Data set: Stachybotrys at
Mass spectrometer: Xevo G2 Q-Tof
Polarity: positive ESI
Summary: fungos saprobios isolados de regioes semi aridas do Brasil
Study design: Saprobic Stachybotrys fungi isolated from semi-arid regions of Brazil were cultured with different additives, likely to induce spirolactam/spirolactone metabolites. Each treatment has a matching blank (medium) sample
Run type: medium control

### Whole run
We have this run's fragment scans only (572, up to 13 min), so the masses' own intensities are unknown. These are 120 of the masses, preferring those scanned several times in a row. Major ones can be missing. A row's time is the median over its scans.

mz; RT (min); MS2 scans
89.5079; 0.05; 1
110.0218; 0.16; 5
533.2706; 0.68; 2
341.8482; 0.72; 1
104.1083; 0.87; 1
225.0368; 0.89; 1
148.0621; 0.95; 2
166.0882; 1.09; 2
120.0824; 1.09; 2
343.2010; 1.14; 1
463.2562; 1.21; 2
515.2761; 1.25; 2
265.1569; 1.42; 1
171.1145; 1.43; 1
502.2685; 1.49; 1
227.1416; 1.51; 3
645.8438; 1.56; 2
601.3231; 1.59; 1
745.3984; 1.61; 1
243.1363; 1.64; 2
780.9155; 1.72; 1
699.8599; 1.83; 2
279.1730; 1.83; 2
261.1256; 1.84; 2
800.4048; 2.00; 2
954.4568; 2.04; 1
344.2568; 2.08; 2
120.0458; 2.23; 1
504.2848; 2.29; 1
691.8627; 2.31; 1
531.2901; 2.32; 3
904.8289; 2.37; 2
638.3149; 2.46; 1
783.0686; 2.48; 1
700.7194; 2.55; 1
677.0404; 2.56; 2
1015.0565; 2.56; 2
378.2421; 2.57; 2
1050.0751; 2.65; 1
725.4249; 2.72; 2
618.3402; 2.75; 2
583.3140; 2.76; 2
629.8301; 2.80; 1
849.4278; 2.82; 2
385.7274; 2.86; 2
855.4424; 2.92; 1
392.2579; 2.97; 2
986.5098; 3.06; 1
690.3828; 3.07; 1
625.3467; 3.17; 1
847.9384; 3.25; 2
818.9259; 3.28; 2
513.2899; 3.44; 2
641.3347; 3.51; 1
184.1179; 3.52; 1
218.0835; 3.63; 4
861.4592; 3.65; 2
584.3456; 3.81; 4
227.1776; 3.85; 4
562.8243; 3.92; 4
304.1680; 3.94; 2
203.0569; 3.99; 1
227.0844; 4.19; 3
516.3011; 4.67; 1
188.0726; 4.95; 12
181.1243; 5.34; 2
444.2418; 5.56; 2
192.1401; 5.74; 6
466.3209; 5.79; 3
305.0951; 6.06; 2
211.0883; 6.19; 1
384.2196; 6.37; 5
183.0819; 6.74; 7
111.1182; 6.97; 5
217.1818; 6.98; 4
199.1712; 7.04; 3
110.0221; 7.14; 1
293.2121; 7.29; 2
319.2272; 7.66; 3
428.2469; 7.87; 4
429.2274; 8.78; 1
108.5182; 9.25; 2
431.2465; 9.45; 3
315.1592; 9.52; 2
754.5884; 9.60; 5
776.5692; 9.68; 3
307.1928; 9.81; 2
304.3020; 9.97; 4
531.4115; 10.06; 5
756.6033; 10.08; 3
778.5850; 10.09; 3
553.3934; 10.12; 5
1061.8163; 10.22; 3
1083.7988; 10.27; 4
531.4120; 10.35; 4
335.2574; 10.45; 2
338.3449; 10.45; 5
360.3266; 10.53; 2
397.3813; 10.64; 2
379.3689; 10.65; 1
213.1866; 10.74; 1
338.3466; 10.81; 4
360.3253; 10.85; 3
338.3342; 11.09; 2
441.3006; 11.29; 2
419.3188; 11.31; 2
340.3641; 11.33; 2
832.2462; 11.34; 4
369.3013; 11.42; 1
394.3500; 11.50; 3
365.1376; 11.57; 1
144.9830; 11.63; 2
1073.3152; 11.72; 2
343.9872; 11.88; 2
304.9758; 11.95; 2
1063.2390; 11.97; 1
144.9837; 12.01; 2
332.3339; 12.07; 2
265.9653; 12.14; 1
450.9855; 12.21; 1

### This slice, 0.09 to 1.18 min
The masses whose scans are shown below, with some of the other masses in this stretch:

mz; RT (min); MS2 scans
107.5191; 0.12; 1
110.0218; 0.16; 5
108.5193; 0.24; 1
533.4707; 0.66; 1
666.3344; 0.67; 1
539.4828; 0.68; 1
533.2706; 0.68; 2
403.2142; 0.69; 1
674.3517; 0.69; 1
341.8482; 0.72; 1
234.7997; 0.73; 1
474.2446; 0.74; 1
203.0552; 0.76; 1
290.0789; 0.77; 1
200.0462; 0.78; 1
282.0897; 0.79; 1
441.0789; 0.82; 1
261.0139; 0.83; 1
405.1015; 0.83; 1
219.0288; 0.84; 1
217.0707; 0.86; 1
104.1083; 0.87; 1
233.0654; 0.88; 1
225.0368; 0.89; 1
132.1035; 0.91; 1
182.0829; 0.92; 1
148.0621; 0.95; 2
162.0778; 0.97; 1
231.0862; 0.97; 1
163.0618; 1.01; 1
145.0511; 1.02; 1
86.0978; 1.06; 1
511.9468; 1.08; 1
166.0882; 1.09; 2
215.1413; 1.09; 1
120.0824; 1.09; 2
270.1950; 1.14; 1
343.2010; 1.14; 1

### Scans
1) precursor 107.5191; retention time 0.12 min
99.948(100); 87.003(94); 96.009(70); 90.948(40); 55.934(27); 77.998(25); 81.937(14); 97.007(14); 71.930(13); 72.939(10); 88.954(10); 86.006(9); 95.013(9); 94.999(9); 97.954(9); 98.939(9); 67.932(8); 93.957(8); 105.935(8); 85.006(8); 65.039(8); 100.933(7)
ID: Not annotated.

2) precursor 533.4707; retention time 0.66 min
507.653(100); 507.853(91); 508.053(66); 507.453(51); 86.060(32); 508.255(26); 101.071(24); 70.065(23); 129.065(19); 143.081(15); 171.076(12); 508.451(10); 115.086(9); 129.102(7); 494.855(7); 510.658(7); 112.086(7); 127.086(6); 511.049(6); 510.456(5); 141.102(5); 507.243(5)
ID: Low-mass fragments fit 171.076 C7H11N2O3+, 143.081 C6H11N2O2+, 129.102 C6H13N2O+, 129.065 C5H9N2O2+, 115.086 C5H11N2O+, 101.071 C4H9N2O+, 86.060 C4H8NO+, 70.065 C4H8N+.

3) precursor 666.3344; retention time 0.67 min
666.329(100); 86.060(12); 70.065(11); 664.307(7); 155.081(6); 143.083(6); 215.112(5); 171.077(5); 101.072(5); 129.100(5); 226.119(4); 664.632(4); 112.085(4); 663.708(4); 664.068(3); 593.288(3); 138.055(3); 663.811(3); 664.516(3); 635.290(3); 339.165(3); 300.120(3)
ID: Low-mass fragments fit 138.055 C7H8NO2+, 86.060 C4H8NO+, 70.065 C4H8N+.

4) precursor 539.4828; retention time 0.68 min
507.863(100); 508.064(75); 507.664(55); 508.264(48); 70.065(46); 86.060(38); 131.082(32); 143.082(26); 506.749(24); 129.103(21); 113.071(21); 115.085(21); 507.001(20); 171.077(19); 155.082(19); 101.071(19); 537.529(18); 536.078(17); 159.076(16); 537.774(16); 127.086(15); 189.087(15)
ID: Low-mass fragments fit 115.085 C5H11N2O+, 113.071 C5H9N2O+, 101.071 C4H9N2O+, 86.060 C4H8NO+, 70.065 C4H8N+.

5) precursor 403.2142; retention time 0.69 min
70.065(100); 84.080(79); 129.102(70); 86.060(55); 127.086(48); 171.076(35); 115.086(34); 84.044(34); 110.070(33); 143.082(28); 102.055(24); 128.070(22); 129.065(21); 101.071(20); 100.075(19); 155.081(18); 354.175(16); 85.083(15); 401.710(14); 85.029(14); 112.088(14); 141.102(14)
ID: Low-mass fragments fit 141.102 C7H13N2O+, 129.065 C5H9N2O2+, 115.086 C5H11N2O+, 110.070 C5H8N3+, 102.055 C4H8NO2+, 101.071 C4H9N2O+, 86.060 C4H8NO+, 85.029 C4H5O2+, 84.080 C5H10N+, 84.044 C4H6NO+, 70.065 C4H8N+.

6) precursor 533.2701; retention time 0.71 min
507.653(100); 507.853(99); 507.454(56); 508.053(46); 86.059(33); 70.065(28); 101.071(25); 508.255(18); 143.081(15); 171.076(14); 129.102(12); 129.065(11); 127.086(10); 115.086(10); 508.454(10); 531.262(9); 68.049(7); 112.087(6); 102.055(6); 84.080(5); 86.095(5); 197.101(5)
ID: Low-mass fragments fit 115.086 C5H11N2O+, 102.055 C4H8NO2+, 101.071 C4H9N2O+, 86.095 C5H12N+, 86.059 C4H8NO+, 84.080 C5H10N+, 70.065 C4H8N+, 68.049 C4H6N+.

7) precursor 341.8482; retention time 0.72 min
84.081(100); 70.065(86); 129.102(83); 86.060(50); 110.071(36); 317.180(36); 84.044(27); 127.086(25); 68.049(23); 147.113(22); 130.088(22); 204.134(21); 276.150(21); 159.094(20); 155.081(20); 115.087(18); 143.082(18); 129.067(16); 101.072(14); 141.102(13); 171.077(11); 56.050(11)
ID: Low-mass fragments fit 129.102 C6H13N2O+, 115.087 C5H11N2O+, 101.072 C4H9N2O+, 86.060 C4H8NO+, 84.081 C5H10N+, 84.044 C4H6NO+, 70.065 C4H8N+, 68.049 C4H6N+, 56.050 C3H6N+.

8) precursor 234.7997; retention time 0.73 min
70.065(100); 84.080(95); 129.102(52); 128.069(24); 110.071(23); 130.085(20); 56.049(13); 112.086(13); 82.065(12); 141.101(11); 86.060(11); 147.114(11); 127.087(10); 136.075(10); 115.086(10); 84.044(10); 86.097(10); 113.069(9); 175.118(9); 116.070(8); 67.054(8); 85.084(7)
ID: No confident match or formula.

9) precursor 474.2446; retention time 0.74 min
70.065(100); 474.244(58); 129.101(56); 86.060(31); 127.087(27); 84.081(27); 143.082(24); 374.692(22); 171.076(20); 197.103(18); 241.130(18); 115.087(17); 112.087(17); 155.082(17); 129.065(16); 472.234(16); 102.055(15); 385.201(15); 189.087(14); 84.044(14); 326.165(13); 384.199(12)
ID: Low-mass fragments fit 129.065 C5H9N2O2+, 127.087 C6H11N2O+, 115.087 C5H11N2O+, 102.055 C4H8NO2+, 86.060 C4H8NO+, 84.081 C5H10N+, 84.044 C4H6NO+, 70.065 C4H8N+.

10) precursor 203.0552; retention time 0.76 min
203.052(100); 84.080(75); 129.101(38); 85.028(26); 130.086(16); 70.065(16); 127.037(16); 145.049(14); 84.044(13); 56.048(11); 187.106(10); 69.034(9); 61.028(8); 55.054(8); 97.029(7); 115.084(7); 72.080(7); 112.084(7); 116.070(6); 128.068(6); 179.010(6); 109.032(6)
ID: Low-mass fragments fit 97.029 C5H5O2+, 85.028 C4H5O2+, 84.044 C4H6NO+, 72.080 C4H10N+, 61.028 C2H5O2+, 56.048 C3H6N+, 55.054 C4H7+.

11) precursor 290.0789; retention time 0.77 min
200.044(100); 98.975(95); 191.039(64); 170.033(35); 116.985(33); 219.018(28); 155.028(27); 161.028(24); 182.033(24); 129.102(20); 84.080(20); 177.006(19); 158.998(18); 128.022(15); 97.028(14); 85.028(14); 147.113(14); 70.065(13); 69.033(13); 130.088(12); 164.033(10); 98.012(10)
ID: Neutral losses: C6H10O5 to 128.022. Low-mass fragments fit 129.102 C6H13N2O+, 85.028 C4H5O2+, 84.080 C5H10N+, 70.065 C4H8N+.

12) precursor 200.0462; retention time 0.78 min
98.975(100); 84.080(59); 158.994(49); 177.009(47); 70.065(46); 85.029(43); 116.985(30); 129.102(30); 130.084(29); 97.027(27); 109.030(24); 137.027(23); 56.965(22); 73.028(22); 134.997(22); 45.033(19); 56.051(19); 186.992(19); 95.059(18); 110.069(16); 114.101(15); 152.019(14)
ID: Low-mass fragments fit 95.059 C5H7N2+, 84.080 C5H10N+, 73.028 C3H5O2+, 70.065 C4H8N+, 45.033 C2H5O+.

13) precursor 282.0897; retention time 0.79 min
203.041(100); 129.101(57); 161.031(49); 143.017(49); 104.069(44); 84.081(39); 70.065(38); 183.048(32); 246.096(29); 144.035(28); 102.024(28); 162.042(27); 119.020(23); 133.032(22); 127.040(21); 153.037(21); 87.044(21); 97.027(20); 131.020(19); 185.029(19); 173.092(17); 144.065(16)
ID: Neutral losses: C6H12O6 to 102.024. Low-mass fragments fit 144.065 C6H10NO3+, 104.069 C4H10NO2+, 87.044 C4H7O2+, 84.081 C5H10N+, 70.065 C4H8N+.

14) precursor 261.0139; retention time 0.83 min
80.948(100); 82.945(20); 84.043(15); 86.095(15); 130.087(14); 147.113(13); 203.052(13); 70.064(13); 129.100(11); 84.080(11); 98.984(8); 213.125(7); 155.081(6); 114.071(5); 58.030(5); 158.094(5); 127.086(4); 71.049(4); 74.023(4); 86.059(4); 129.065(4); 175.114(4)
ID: Neutral losses: C6H12O6 to 80.948.

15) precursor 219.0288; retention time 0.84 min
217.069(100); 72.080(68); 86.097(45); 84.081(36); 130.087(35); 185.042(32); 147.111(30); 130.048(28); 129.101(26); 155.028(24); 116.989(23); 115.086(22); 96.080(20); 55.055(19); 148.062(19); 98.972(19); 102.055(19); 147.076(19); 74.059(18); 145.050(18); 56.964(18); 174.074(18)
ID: Low-mass fragments fit 102.055 C4H8NO2+, 74.059 C3H8NO+.

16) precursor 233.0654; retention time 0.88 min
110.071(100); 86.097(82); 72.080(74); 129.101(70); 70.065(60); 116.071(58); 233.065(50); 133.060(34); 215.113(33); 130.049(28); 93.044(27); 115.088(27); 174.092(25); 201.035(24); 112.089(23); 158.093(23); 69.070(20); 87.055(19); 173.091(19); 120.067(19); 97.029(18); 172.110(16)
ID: Low-mass fragments fit 130.049 C5H8NO3+, 97.029 C5H5O2+, 93.044 C5H5N2+, 87.055 C3H7N2O+, 70.065 C4H8N+, 69.070 C5H9+.

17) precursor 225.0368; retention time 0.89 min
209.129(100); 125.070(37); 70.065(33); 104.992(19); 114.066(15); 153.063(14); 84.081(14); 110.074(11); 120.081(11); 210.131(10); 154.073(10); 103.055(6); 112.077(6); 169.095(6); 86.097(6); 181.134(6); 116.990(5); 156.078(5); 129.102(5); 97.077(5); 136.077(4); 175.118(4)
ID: Not annotated.

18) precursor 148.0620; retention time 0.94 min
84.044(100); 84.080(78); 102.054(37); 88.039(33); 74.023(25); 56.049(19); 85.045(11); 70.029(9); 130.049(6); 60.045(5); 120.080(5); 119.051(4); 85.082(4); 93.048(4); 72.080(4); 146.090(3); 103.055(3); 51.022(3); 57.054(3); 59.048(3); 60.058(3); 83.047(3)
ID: [M+H]+ of C5H9NO4: glutamic acid, NC(CCC(=O)O)C(=O)O. Class: Carboxylic acids and derivatives.
Annotated peaks: 56.049 C3H6N+ (C2H4O4 lost) | 60.045 C2H6NO+ (C3H4O3 lost) | 70.029 C3H4NO+ (C2H6O3 lost) | 74.023 C2H4NO2+ (C3H6O2 lost) | 84.044 C4H6NO+ (CH2O2 + H2O lost) | 88.039 C3H6NO2+ (C2H4O2 lost) | 102.054 C4H8NO2+ (CH2O2 lost) | 130.049 C5H8NO3+ (H2O lost)
Possible structures for C5H9NO4 [M+H]+ (probability): glutamic acid, NC(CCC(=O)O)C(=O)O, p=0.90 | not listed, p=0.10

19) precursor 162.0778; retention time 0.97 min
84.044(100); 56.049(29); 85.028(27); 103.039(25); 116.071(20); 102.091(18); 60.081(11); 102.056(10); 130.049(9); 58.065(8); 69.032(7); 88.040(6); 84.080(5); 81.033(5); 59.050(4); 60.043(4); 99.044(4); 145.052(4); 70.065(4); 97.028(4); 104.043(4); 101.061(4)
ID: [M+H]+ of C6H11NO4; best candidate, uncertain: Glutamic acid gamma methyl ester, COC(=O)CCC(N)C(=O)O. Class: Carboxylic acids and derivatives.
Annotated peaks: 56.049 C3H6N+ (C3H6O4 lost) | 58.065 C3H8N+ (C3H4O4 lost) | 60.043 C2H6NO+ (C4H6O3 lost) | 60.081 C3H10N+ (C3H2O4 lost) | 81.033 C5H5O+ | 84.044 C4H6NO+ (C2H6O3 lost) | 84.080 C5H10N+ (CH2O4 lost) | 85.028 C4H5O2+ (C2H7NO2 lost) | 99.044 C5H7O2+ (CH5NO2 lost) | 103.039 C4H7O3+ (C2H5NO lost) | 116.071 C5H10NO2+ (CH2O2 lost) | 130.049 C5H8NO3+ (CH4O lost)
Possible structures for C6H11NO4 [M+H]+ (probability): Glutamic acid gamma methyl ester, COC(=O)CCC(N)C(=O)O, p=0.65 | methyl glutamate, COC(=O)C(N)CCC(=O)O, p=0.03 | not listed, p=0.32

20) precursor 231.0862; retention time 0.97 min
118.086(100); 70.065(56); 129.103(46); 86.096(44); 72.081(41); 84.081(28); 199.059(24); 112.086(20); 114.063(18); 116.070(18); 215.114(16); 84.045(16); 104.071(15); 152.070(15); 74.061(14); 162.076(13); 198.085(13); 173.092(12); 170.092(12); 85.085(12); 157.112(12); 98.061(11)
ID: Low-mass fragments fit 112.086 C5H10N3+, 84.081 C5H10N+, 84.045 C4H6NO+, 74.061 C3H8NO+, 72.081 C4H10N+, 70.065 C4H8N+.

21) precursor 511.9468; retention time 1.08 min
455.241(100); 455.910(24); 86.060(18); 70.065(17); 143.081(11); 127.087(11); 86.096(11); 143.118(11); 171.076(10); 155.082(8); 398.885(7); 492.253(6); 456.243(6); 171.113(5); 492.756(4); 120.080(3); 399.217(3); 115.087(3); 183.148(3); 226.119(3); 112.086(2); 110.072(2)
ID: Low-mass fragments fit 143.118 C7H15N2O+, 127.087 C6H11N2O+, 86.096 C5H12N+, 86.060 C4H8NO+, 70.065 C4H8N+.

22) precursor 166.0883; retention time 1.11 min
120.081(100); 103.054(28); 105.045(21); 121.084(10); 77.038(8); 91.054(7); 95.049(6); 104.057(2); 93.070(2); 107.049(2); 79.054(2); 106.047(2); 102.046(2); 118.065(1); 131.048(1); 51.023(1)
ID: [M+H]+ of C9H11NO2: Phenylalanine, NC(Cc1ccccc1)C(=O)O. Class: Carboxylic acids and derivatives.
Annotated peaks: 77.038 C6H5+ phenyl | 91.054 C7H7+ benzyl/tropylium | 95.049 C6H7O+ (C3H5NO lost) | 103.054 C8H7+ (CH5NO2 lost) | 120.081 C8H10N+ phenylalanine immonium
Possible structures for C9H11NO2 [M+H]+ (probability): Phenylalanine, NC(Cc1ccccc1)C(=O)O, p=0.94 | not listed, p=0.06

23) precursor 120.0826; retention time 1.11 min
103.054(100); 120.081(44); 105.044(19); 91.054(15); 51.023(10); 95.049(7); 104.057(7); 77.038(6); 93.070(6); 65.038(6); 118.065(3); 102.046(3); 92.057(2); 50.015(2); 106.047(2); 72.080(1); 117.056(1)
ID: Ion formula C8H10N+; adduct and structure open.
Annotated peaks: 51.023 C4H3+ (C4H7N lost) | 65.038 C5H5+ (C3H5N lost) | 77.038 C6H5+ (C2H5N lost) | 91.054 C7H7+ (CH3N lost) | 93.070 C7H9+ (HCN lost) | 103.054 C8H7+ (NH3 lost) | 120.081 C8H10N+ precursor

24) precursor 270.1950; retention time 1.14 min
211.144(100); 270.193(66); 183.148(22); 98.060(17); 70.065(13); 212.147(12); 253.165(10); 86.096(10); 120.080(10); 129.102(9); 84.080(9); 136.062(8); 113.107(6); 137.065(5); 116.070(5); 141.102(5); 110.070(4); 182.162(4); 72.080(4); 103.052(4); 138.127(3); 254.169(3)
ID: Tentatively cyclo(L-Leu-Arg), CC(C)CC1NC(=O)C(CCCNC(=N)N)NC1=O or a related isomer (C12H23N5O2, [M+H]+). Class: Carboxylic acids and derivatives.
Annotated peaks: 70.065 C4H8N+ | 84.080 C5H10N+ (C7H14N4O2 lost) | 86.096 C5H12N+ (C7H12N4O2 lost) | 98.060 C5H8NO+ (C7H16N4O lost) | 110.070 C5H8N3+ (C7H16N2O2 lost) | 113.107 C6H13N2+ (C6H11N3O2 lost) | 116.070 C5H10NO2+ (C7H14N4 lost) | 120.080 C8H10N+ (C4H14N4O2 lost) | 129.102 C6H13N2O+ (C6H11N3O lost) | 136.062 C5H6N5+ | 141.102 C7H13N2O+ (C5H11N3O lost) | 183.148 C10H19N2O+ (C2H5N3O lost) | 211.144 C11H19N2O2+ (CH5N3 lost) | 253.165 C12H21N4O2+ (NH3 lost) | 270.193 C12H24N5O2+ precursor
Possible structures for C12H23N5O2 [M+H]+ (probability): cyclo(L-Leu-Arg), CC(C)CC1NC(=O)C(CCCNC(=N)N)NC1=O, p=0.44 | CCC(C)C1NC(=O)C(CCCNC(=N)N)NC1=O (in silico), p=0.07 | not listed, p=0.49

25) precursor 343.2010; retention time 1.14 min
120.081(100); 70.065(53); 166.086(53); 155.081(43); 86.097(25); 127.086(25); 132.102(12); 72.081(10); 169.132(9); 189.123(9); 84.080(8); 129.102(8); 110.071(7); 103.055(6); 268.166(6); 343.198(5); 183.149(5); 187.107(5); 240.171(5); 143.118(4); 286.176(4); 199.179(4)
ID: Formula candidates: C15H27N4O5+, score 0.20. Low-mass fragments fit 132.102 C6H14NO2+, 120.081 C8H10N+, 103.055 C8H7+, 86.097 C5H12N+, 84.080 C5H10N+, 72.081 C4H10N+, 70.065 C4H8N+.

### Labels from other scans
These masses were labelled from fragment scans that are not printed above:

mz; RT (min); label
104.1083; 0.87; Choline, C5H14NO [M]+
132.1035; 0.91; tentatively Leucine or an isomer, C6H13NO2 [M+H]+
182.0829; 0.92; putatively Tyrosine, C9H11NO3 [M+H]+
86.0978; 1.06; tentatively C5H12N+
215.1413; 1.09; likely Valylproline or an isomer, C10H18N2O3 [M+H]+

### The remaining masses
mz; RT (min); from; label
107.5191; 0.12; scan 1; no label
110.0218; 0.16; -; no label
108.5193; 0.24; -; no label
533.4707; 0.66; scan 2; no label
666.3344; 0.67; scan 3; no label
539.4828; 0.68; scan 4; no label
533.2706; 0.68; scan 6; no label
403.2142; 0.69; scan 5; no label
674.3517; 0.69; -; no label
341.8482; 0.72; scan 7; no label
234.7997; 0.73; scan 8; no label
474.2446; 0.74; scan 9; no label
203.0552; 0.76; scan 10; no label
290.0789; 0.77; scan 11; no label
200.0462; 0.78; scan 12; no label
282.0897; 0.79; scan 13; no label
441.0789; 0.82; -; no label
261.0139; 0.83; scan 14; no label
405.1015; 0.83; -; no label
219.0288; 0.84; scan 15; no label
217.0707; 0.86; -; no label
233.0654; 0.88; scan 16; no label
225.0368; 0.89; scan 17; no label
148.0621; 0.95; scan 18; glutamic acid, C5H9NO4 [M+H]+
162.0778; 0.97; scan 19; tentatively Glutamic acid gamma methyl ester, C6H11NO4 [M+H]+
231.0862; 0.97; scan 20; no label
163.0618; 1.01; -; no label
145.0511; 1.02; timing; probably [M+H-NH3]+ of the molecule that gives 162.0778 (tentatively Glutamic acid gamma methyl ester)
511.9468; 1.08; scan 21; no label
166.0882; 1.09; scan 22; Phenylalanine, C9H11NO2 [M+H]+
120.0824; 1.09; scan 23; C8H10N+
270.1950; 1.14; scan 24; tentatively cyclo(L-Leu-Arg) or an isomer, C12H23N5O2 [M+H]+
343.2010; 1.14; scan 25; no label

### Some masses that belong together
- At 0.97 min, 2 masses probably come from one molecule, tentatively Glutamic acid gamma methyl ester (C6H11NO4): 162.0778 [M+H]+ and 145.0511 [M+H-NH3]+.